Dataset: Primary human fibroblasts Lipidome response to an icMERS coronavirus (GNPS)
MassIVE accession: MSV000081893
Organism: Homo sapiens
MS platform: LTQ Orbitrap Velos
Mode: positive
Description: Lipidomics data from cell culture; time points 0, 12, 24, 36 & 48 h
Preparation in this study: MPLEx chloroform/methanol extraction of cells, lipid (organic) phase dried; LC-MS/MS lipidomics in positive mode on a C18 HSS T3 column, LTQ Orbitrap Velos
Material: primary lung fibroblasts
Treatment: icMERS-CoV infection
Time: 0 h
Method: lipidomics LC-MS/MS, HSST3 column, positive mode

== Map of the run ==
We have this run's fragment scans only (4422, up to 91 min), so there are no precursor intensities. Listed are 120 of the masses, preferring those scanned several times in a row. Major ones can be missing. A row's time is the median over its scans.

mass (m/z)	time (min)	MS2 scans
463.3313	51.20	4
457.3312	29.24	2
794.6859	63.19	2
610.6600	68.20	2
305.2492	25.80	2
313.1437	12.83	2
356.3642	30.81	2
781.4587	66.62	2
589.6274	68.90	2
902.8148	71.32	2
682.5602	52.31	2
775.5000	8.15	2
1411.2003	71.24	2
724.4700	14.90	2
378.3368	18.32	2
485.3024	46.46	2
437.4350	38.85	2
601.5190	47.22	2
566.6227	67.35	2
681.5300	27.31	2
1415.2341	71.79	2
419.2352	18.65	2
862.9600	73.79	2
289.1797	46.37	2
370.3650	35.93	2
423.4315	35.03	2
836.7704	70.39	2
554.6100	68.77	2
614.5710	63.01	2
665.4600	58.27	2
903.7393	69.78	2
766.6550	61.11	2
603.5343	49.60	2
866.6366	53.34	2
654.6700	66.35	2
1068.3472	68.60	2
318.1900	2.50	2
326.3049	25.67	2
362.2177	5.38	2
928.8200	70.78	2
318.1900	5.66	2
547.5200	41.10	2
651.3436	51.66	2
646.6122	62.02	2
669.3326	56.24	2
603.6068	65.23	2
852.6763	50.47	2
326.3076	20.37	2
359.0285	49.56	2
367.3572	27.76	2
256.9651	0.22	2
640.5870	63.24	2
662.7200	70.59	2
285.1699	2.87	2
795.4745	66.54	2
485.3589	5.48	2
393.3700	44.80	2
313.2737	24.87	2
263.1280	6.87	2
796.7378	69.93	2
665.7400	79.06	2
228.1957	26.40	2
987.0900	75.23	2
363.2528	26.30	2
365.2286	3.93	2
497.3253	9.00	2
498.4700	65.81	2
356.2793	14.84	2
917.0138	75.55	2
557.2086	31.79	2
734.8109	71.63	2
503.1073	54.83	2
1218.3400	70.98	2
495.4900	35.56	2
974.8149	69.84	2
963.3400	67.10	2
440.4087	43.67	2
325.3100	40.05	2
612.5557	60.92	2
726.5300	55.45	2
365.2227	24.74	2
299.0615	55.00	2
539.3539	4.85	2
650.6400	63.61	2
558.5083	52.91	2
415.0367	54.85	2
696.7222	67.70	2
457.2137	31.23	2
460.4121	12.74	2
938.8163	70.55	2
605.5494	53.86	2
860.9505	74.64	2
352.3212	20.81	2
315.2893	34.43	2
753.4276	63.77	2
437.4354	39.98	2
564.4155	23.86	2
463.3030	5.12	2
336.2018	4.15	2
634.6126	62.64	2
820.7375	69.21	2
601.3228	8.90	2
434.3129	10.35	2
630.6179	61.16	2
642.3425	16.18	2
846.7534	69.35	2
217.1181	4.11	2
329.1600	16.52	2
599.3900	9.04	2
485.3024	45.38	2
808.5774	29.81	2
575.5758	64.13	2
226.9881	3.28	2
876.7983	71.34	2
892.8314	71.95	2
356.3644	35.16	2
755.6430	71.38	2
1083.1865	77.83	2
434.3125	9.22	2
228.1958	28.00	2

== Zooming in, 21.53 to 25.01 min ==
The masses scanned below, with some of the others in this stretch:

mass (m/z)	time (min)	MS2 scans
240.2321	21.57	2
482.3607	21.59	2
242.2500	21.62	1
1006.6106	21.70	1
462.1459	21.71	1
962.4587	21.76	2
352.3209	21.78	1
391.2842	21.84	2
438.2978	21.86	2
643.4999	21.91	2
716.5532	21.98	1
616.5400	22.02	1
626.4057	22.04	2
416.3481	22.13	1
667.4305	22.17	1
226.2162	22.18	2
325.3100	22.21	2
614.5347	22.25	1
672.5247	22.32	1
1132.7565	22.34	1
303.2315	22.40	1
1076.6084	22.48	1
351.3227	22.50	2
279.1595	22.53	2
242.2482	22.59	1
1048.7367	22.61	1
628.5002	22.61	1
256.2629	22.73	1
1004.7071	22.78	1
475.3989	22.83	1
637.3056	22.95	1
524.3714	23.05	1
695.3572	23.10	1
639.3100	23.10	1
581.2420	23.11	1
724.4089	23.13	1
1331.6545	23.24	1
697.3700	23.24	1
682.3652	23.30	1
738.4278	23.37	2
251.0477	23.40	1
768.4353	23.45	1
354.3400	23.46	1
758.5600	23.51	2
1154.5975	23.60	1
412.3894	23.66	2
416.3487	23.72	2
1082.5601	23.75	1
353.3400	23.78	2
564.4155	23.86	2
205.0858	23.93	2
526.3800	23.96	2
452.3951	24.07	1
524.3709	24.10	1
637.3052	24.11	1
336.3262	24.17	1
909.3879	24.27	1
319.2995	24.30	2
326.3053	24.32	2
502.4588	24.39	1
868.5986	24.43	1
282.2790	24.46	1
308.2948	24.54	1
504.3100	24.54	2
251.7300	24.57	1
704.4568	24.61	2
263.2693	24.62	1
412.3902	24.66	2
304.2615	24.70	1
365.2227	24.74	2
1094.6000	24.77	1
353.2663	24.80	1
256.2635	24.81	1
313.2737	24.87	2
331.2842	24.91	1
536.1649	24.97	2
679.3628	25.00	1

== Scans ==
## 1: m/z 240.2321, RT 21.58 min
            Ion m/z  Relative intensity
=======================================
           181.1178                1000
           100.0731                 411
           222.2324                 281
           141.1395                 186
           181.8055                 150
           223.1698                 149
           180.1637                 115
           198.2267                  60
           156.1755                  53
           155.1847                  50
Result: Ion formula probably C15H30NO+. Some main peaks are unassigned, so the spectrum may be mixed.

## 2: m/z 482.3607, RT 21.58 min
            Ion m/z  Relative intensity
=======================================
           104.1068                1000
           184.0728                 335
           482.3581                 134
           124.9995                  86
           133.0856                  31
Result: LPC O-16:0, C24H52NO6P, [M+H]+ (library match). The isomer PC O-16:0 fits about as well. Belongs to ether lysophosphatidylcholine.
Annotated peaks:
- m/z 482.3581 C24H53NO6P+ precursor
- m/z 184.0728 C5H15NO4P+
- m/z 124.9995 C2H6O4P+
- m/z 104.1068 C5H14NO+

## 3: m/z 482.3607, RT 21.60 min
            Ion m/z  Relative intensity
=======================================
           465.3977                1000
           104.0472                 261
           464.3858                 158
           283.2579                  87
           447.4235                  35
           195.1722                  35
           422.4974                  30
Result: The ion is C24H53NO6P+. A better scan would help confirm this. Some main peaks are unassigned, so the spectrum may be mixed.

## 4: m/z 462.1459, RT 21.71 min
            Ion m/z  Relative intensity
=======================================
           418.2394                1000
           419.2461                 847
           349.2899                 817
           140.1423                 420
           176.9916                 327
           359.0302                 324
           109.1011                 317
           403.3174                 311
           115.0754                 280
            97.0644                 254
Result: Small ions: 140.1423 C9H18N+, 115.0754 C6H11O2+, 109.1011 C8H13+. No confident formula. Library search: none.

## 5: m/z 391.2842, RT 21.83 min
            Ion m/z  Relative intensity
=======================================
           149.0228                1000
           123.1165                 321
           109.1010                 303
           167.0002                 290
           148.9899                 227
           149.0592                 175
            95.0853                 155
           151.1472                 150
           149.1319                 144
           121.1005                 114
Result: Ion C24H39O4+, likely [M+H]+ of C24H38O4; structure open.
Annotated peaks:
- m/z 151.1472 C11H19+
- m/z 149.1319 C11H17+
- m/z 149.0592 C9H9O2+
- m/z 149.0228 C8H5O3+
- m/z 123.1165 C9H15+
- m/z 121.1005 C9H13+
- m/z 109.1010 C8H13+
- m/z 95.0853 C7H11+

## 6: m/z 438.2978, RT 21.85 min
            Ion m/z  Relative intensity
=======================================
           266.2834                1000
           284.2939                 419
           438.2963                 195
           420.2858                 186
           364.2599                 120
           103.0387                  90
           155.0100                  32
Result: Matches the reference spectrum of LPE O-16:1: C21H44NO6P, ion [M+H]+. Belongs to ether lysophosphatidylethanolamine.
Annotated peaks:
- m/z 438.2963 C21H45NO6P+ precursor
- m/z 420.2858 C21H43NO5P+ (H2O lost)
- m/z 364.2599 C18H39NO4P+ (C3H6O2 lost)
- m/z 284.2939 C18H38NO+
- m/z 266.2834 C18H36N+
- m/z 155.0100 C3H8O5P+

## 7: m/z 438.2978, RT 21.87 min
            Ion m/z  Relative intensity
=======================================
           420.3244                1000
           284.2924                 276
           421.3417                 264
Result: The ion is C21H45NO6P+. A better scan would help confirm this. Some main peaks are unassigned, so the spectrum may be mixed.

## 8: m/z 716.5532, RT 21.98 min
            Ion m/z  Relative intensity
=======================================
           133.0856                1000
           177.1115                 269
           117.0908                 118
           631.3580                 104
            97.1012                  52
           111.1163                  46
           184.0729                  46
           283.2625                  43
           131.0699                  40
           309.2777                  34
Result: [M+NH4]+ of C36H74O12; a weak lead is CCCCCCCCCCCCCCOCCOCCOCCOCCOCCOCCOCCOCCOCCOCCOCCO or something close to it. Likely class: Organooxygen compounds.
Possible structures for C36H74O12 [M+NH4]+ (probability):
- CCCCCCCCCCCCCCOCCOCCOCCOCCOCCOCCOCCOCCOCCOCCOCCO (44%)
- other (56%)
Annotated peaks:
- m/z 283.2625 C18H35O2+
- m/z 177.1115 C8H17O4+
- m/z 133.0856 C6H13O3+
- m/z 131.0699 C6H11O3+
- m/z 117.0908 C6H13O2+
- m/z 111.1163 C8H15+
- m/z 97.1012 C7H13+

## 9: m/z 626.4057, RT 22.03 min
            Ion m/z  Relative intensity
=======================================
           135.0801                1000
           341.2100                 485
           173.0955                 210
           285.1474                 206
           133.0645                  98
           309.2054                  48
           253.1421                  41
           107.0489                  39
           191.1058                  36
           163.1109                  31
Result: Ion C37H56NO7+, likely [M+NH4]+ of C37H52O7; structure open. Likely class: Benzene and substituted derivatives.
Annotated peaks:
- m/z 341.2100 C22H29O3+
- m/z 309.2054 C18H29O4+
- m/z 285.1474 C18H21O3+
- m/z 253.1421 C14H21O4+
- m/z 173.0955 C12H13O+
- m/z 135.0801 C9H11O+
- m/z 133.0645 C9H9O+

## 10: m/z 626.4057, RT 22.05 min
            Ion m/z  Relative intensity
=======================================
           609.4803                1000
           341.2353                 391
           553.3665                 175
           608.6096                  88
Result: The ion is C37H56NO7+. A better scan would help confirm this. Some main peaks are unassigned, so the spectrum may be mixed.

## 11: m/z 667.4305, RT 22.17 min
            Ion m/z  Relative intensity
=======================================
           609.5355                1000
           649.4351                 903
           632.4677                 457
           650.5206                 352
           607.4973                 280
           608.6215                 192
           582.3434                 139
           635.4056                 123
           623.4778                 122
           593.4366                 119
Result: Precursor loses CH4O to 635.4056. No confident formula. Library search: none.

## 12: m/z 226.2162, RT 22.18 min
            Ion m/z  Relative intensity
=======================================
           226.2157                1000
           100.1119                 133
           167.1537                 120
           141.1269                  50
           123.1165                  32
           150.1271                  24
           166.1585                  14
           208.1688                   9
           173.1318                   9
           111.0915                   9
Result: Ion formula probably C14H28NO+. The call may need more than this one scan.
Annotated peaks:
- m/z 226.2157 C14H28NO+ precursor
- m/z 166.1585 C11H20N+ (C3H8O lost)
- m/z 141.1269 C9H17O+ (C5H11N lost)
- m/z 123.1165 C9H15+
- m/z 100.1119 C6H14N+

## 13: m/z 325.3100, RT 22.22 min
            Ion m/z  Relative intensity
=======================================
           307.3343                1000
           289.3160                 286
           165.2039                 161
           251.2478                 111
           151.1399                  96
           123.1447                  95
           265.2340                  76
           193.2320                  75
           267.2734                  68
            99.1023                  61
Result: The ion is C21H41O2+. A better scan would help confirm this. Some main peaks are unassigned, so the spectrum may be mixed.

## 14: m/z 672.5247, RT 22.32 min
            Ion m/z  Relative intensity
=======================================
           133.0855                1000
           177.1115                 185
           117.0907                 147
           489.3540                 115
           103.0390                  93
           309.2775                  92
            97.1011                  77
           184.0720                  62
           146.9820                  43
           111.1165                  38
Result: Ion C34H74NO11+, likely [M+NH4]+ of C34H70O11; structure open. Likely class: Organooxygen compounds. A better scan would help confirm this.
Possible structures for C34H70O11 [M+NH4]+ (probability):
- CCCCCCCCCCCCCCOCCOCCOCCOCCOCCOCCOCCOCCOCCOCCO (39%)
- other (61%)
Annotated peaks:
- m/z 309.2775 C20H37O2+
- m/z 177.1115 C8H17O4+
- m/z 133.0855 C6H13O3+
- m/z 117.0907 C6H13O2+
- m/z 103.0390 C4H7O3+
- m/z 97.1011 C7H13+

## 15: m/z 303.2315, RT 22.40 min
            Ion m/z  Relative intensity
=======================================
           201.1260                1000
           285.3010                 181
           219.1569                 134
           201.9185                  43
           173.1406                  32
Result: Ion formula probably C20H31O2+.
Annotated peaks:
- m/z 201.1260 C14H17O+

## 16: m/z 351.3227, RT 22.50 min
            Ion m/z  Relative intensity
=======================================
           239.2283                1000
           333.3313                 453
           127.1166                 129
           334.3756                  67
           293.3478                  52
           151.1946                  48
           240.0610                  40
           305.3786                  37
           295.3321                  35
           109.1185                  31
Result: Ion formula probably C19H39N6+. A better scan would help confirm this. Some main peaks are unassigned, so the spectrum may be mixed.

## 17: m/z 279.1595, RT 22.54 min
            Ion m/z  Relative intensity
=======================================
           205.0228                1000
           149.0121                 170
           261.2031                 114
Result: The ion is C16H23O4+. A better scan would help confirm this. Some main peaks are unassigned, so the spectrum may be mixed.

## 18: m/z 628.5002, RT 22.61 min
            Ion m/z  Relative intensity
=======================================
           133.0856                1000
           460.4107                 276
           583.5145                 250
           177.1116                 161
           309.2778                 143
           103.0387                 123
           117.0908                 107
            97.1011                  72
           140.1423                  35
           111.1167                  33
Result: Ion C32H70NO10+, likely [M+NH4]+ of C32H66O10; structure open. Likely class: Organooxygen compounds.
Annotated peaks:
- m/z 309.2778 C20H37O2+
- m/z 177.1116 C8H17O4+
- m/z 133.0856 C6H13O3+
- m/z 117.0908 C6H13O2+
- m/z 103.0387 C4H7O3+
- m/z 97.1011 C7H13+

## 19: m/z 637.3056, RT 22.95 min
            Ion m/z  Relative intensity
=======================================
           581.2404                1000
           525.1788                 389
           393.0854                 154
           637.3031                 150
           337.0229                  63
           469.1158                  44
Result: Ion formula probably C33H51O8P2+. This ion alone may not settle the call.
Annotated peaks:
- m/z 637.3031 C33H51O8P2+ precursor
- m/z 581.2404 C29H43O8P2+ (C4H8 lost)
- m/z 525.1788 C25H35O8P2+
- m/z 469.1158 C21H27O8P2+
- m/z 393.0854 C15H23O8P2+
- m/z 337.0229 C11H15O8P2+

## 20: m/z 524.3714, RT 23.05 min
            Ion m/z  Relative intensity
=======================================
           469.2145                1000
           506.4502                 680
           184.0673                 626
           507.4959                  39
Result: The ion is C26H55NO7P+. Some main peaks are unassigned, so the spectrum may be mixed.

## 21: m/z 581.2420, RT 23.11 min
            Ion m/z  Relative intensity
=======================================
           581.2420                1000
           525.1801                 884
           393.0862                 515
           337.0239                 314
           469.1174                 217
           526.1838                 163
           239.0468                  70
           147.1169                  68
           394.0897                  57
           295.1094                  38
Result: Precursor loses C4H8 to 525.1801. Small ions: 147.1169 C11H15+. No confident formula. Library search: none.

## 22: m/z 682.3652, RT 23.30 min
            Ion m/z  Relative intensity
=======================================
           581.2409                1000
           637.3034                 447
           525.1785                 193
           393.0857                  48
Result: Ranked ion formulas (unconfirmed): C31H56NO15+, score 0.41. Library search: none.

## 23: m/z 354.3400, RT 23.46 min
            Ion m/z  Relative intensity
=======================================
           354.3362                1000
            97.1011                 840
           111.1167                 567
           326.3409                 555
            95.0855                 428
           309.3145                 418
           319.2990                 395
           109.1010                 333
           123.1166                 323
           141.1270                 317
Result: Small ions: 123.1166 C9H15+, 111.1167 C8H15+, 109.1010 C8H13+, 97.1011 C7H13+, 95.0855 C7H11+. No confident formula. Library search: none.

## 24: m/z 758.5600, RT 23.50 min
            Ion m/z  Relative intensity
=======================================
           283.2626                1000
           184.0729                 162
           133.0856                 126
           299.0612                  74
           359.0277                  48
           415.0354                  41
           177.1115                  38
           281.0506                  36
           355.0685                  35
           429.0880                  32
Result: [M+NH4]+ of C38H76O13; a weak lead is CCCCCCCCCCCCCCCC(=O)OCCOCCOCCOCCOCCOCCOCCOCCOCCOCCOCCO or something close to it.
Possible structures for C38H76O13 [M+NH4]+ (probability):
- CCCCCCCCCCCCCCCC(=O)OCCOCCOCCOCCOCCOCCOCCOCCOCCOCCOCCO (42%)
- other (58%)
Annotated peaks:
- m/z 299.0612 C9H15O11+
- m/z 283.2626 C18H35O2+
- m/z 133.0856 C6H13O3+

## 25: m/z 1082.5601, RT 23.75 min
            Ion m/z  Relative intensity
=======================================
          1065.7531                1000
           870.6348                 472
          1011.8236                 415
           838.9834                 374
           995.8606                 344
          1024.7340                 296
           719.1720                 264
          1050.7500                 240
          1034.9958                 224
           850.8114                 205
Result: Ion formula probably C51H86NO23+. The selected precursor is its M+2 isotope peak.

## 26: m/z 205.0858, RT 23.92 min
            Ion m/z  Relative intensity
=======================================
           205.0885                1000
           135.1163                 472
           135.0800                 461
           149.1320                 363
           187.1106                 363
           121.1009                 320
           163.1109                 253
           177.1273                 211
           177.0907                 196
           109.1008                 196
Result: The ion is C12H13O3+.

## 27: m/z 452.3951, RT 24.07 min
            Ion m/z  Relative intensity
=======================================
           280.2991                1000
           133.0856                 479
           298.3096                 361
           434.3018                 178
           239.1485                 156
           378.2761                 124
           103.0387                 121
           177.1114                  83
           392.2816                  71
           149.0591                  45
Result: Ion formula probably C24H54NO6+.

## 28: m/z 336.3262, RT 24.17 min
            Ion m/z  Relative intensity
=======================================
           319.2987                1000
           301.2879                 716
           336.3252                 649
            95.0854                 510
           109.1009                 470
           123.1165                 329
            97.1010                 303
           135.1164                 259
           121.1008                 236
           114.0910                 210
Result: Tentatively the lipid FA 22:2 amide (C22H41NO, [M+H]+).
Annotated peaks:
- m/z 336.3252 C22H42NO+ precursor
- m/z 319.2987 C22H39O+ (NH3 lost)
- m/z 301.2879 C22H37+ (H2O + NH3 lost)
- m/z 135.1164 C10H15+
- m/z 123.1165 C9H15+
- m/z 121.1008 C9H13+
- m/z 114.0910 C6H12NO+
- m/z 109.1009 C8H13+
- m/z 97.1010 C7H13+
- m/z 95.0854 C7H11+

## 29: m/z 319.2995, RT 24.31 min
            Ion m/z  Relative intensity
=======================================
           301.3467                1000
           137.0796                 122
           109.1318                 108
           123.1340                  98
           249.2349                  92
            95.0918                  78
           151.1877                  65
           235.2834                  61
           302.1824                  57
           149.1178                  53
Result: The ion is C22H39O+. A better scan would help confirm this. Some main peaks are unassigned, so the spectrum may be mixed.

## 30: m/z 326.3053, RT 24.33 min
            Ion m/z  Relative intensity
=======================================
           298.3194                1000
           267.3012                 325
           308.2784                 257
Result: The ion is C20H40NO2+. Some main peaks are unassigned, so the spectrum may be mixed.

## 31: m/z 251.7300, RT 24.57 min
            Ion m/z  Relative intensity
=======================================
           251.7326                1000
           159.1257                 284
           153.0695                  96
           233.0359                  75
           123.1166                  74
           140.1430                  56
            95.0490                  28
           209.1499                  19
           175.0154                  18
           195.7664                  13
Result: No confident formula. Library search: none.

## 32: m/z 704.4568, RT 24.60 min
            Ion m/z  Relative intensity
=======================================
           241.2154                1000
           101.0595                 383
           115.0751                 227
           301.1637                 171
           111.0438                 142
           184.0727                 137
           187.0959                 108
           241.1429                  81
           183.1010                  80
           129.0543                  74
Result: Ion C36H66NO12+, likely [M+NH4]+ of C36H62O12; structure open.
Annotated peaks:
- m/z 301.1637 C15H25O6+
- m/z 241.2154 C15H29O2+
- m/z 241.1429 C13H21O4+
- m/z 187.0959 C9H15O4+
- m/z 183.1010 C10H15O3+
- m/z 129.0543 C6H9O3+
- m/z 115.0751 C6H11O2+
- m/z 111.0438 C6H7O2+
- m/z 101.0595 C5H9O2+

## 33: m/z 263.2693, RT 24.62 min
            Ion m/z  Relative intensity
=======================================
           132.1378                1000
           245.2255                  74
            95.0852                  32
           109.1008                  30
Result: Ion formula probably C14H35N2O2+.
Annotated peaks:
- m/z 132.1378 C7H18NO+

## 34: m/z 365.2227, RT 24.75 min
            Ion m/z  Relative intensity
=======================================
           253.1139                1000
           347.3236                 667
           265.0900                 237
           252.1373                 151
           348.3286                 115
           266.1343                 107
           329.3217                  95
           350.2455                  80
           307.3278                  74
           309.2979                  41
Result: The ion is C23H29N2O2+. A better scan would help confirm this.

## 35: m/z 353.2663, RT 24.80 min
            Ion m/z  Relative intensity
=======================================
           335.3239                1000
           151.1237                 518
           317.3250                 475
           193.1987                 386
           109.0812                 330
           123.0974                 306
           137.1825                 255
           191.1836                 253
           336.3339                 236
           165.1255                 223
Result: Ion formula probably C19H38NaO4+. This ion alone may not settle the call. Some main peaks are unassigned, so the spectrum may be mixed.

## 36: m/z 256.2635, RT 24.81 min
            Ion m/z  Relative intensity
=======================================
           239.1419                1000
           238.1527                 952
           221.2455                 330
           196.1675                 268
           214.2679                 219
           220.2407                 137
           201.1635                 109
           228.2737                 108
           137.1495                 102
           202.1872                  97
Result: Ion formula probably C16H34NO+.

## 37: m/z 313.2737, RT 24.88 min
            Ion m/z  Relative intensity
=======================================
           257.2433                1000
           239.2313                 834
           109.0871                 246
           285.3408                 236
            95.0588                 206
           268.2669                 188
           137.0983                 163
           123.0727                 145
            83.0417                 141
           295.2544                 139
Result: The ion is C19H37O3+. A better scan would help confirm this. Some main peaks are unassigned, so the spectrum may be mixed.

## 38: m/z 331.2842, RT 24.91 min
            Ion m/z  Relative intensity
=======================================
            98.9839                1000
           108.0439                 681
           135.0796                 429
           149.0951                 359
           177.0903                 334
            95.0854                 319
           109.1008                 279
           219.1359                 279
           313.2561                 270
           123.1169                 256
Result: Ion formula probably C19H39O4+.

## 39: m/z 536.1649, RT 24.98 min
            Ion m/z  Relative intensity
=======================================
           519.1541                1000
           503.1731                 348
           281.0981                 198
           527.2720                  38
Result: Reads as siloxane background ion. A better scan would help confirm this.

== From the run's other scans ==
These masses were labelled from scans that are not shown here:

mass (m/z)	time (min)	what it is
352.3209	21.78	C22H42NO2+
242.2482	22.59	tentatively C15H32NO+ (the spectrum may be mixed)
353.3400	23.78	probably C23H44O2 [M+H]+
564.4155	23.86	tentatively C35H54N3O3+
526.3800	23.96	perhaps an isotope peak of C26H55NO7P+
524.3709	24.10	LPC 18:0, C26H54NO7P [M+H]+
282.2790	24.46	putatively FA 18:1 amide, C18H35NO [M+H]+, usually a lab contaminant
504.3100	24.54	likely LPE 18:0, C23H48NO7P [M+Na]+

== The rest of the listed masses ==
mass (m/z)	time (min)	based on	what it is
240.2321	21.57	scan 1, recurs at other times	tentatively C15H30NO+ (the spectrum may be mixed) (perhaps background, or a peak's tail)
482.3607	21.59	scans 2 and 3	putatively LPC O-16:0 or an isomer, C24H52NO6P [M+H]+
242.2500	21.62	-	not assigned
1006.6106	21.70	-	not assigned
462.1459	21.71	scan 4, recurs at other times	not assigned (perhaps background, or a peak's tail)
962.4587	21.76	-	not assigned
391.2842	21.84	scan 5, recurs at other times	probably C24H38O4 [M+H]+ (perhaps background, or a peak's tail)
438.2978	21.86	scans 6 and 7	putatively LPE O-16:1, C21H44NO6P [M+H]+
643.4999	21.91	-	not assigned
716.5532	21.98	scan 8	tentatively CCCCCCCCCCCCCCOCCOCCOCCOCCOCCOCCOCCOCCOCCOCCOCCO or an isomer, C36H74O12 [M+NH4]+, usually a lab contaminant
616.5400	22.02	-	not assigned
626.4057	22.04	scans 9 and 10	probably C37H52O7 [M+NH4]+
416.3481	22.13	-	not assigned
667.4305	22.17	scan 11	not assigned
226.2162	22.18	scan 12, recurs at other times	tentatively C14H28NO+ (perhaps background, or a peak's tail)
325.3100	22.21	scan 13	probably C21H41O2+ (the spectrum may be mixed)
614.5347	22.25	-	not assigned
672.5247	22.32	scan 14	probably C34H70O11 [M+NH4]+
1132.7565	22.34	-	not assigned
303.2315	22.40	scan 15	tentatively C20H31O2+
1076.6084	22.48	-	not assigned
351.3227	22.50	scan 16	tentatively C19H39N6+ (the spectrum may be mixed)
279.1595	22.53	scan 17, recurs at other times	probably C16H23O4+ (the spectrum may be mixed) (perhaps background, or a peak's tail)
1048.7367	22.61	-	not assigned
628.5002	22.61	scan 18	probably C32H66O10 [M+NH4]+
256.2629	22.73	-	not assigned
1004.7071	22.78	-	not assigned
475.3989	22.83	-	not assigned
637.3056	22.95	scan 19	tentatively C33H51O8P2+
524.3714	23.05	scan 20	probably C26H55NO7P+ (the spectrum may be mixed)
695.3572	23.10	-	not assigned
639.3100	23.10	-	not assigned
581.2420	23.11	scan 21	not assigned
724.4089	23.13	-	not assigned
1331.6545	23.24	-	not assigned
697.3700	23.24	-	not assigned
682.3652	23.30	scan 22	not assigned
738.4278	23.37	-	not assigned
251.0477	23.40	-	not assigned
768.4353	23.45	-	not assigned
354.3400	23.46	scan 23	not assigned
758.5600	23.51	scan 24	tentatively CCCCCCCCCCCCCCCC(=O)OCCOCCOCCOCCOCCOCCOCCOCCOCCOCCOCCO or an isomer, C38H76O13 [M+NH4]+, usually a lab contaminant
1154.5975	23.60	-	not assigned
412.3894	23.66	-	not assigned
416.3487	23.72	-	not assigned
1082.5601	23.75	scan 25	perhaps an isotope peak of C51H86NO23+
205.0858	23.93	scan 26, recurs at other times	probably C12H13O3+ (perhaps background, or a peak's tail)
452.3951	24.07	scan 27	tentatively C24H54NO6+
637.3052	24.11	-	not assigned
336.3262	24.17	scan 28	tentatively FA 22:2 amide, C22H41NO [M+H]+, usually a lab contaminant
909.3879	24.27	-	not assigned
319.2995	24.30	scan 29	probably C22H39O+ (the spectrum may be mixed)
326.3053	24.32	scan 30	probably C20H40NO2+ (the spectrum may be mixed)
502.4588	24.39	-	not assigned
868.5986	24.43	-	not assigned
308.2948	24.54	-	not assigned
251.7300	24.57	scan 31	not assigned
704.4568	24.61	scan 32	probably C36H62O12 [M+NH4]+
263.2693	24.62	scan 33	tentatively C14H35N2O2+
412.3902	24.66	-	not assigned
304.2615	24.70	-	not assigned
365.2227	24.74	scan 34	probably C23H29N2O2+
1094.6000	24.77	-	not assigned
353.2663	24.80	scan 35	tentatively C19H38NaO4+ (the spectrum may be mixed)
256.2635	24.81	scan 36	tentatively C16H34NO+
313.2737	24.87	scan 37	probably C19H37O3+ (the spectrum may be mixed)
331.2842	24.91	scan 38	tentatively C19H39O4+
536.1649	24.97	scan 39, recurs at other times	probably a siloxane background ion (perhaps background, or a peak's tail)
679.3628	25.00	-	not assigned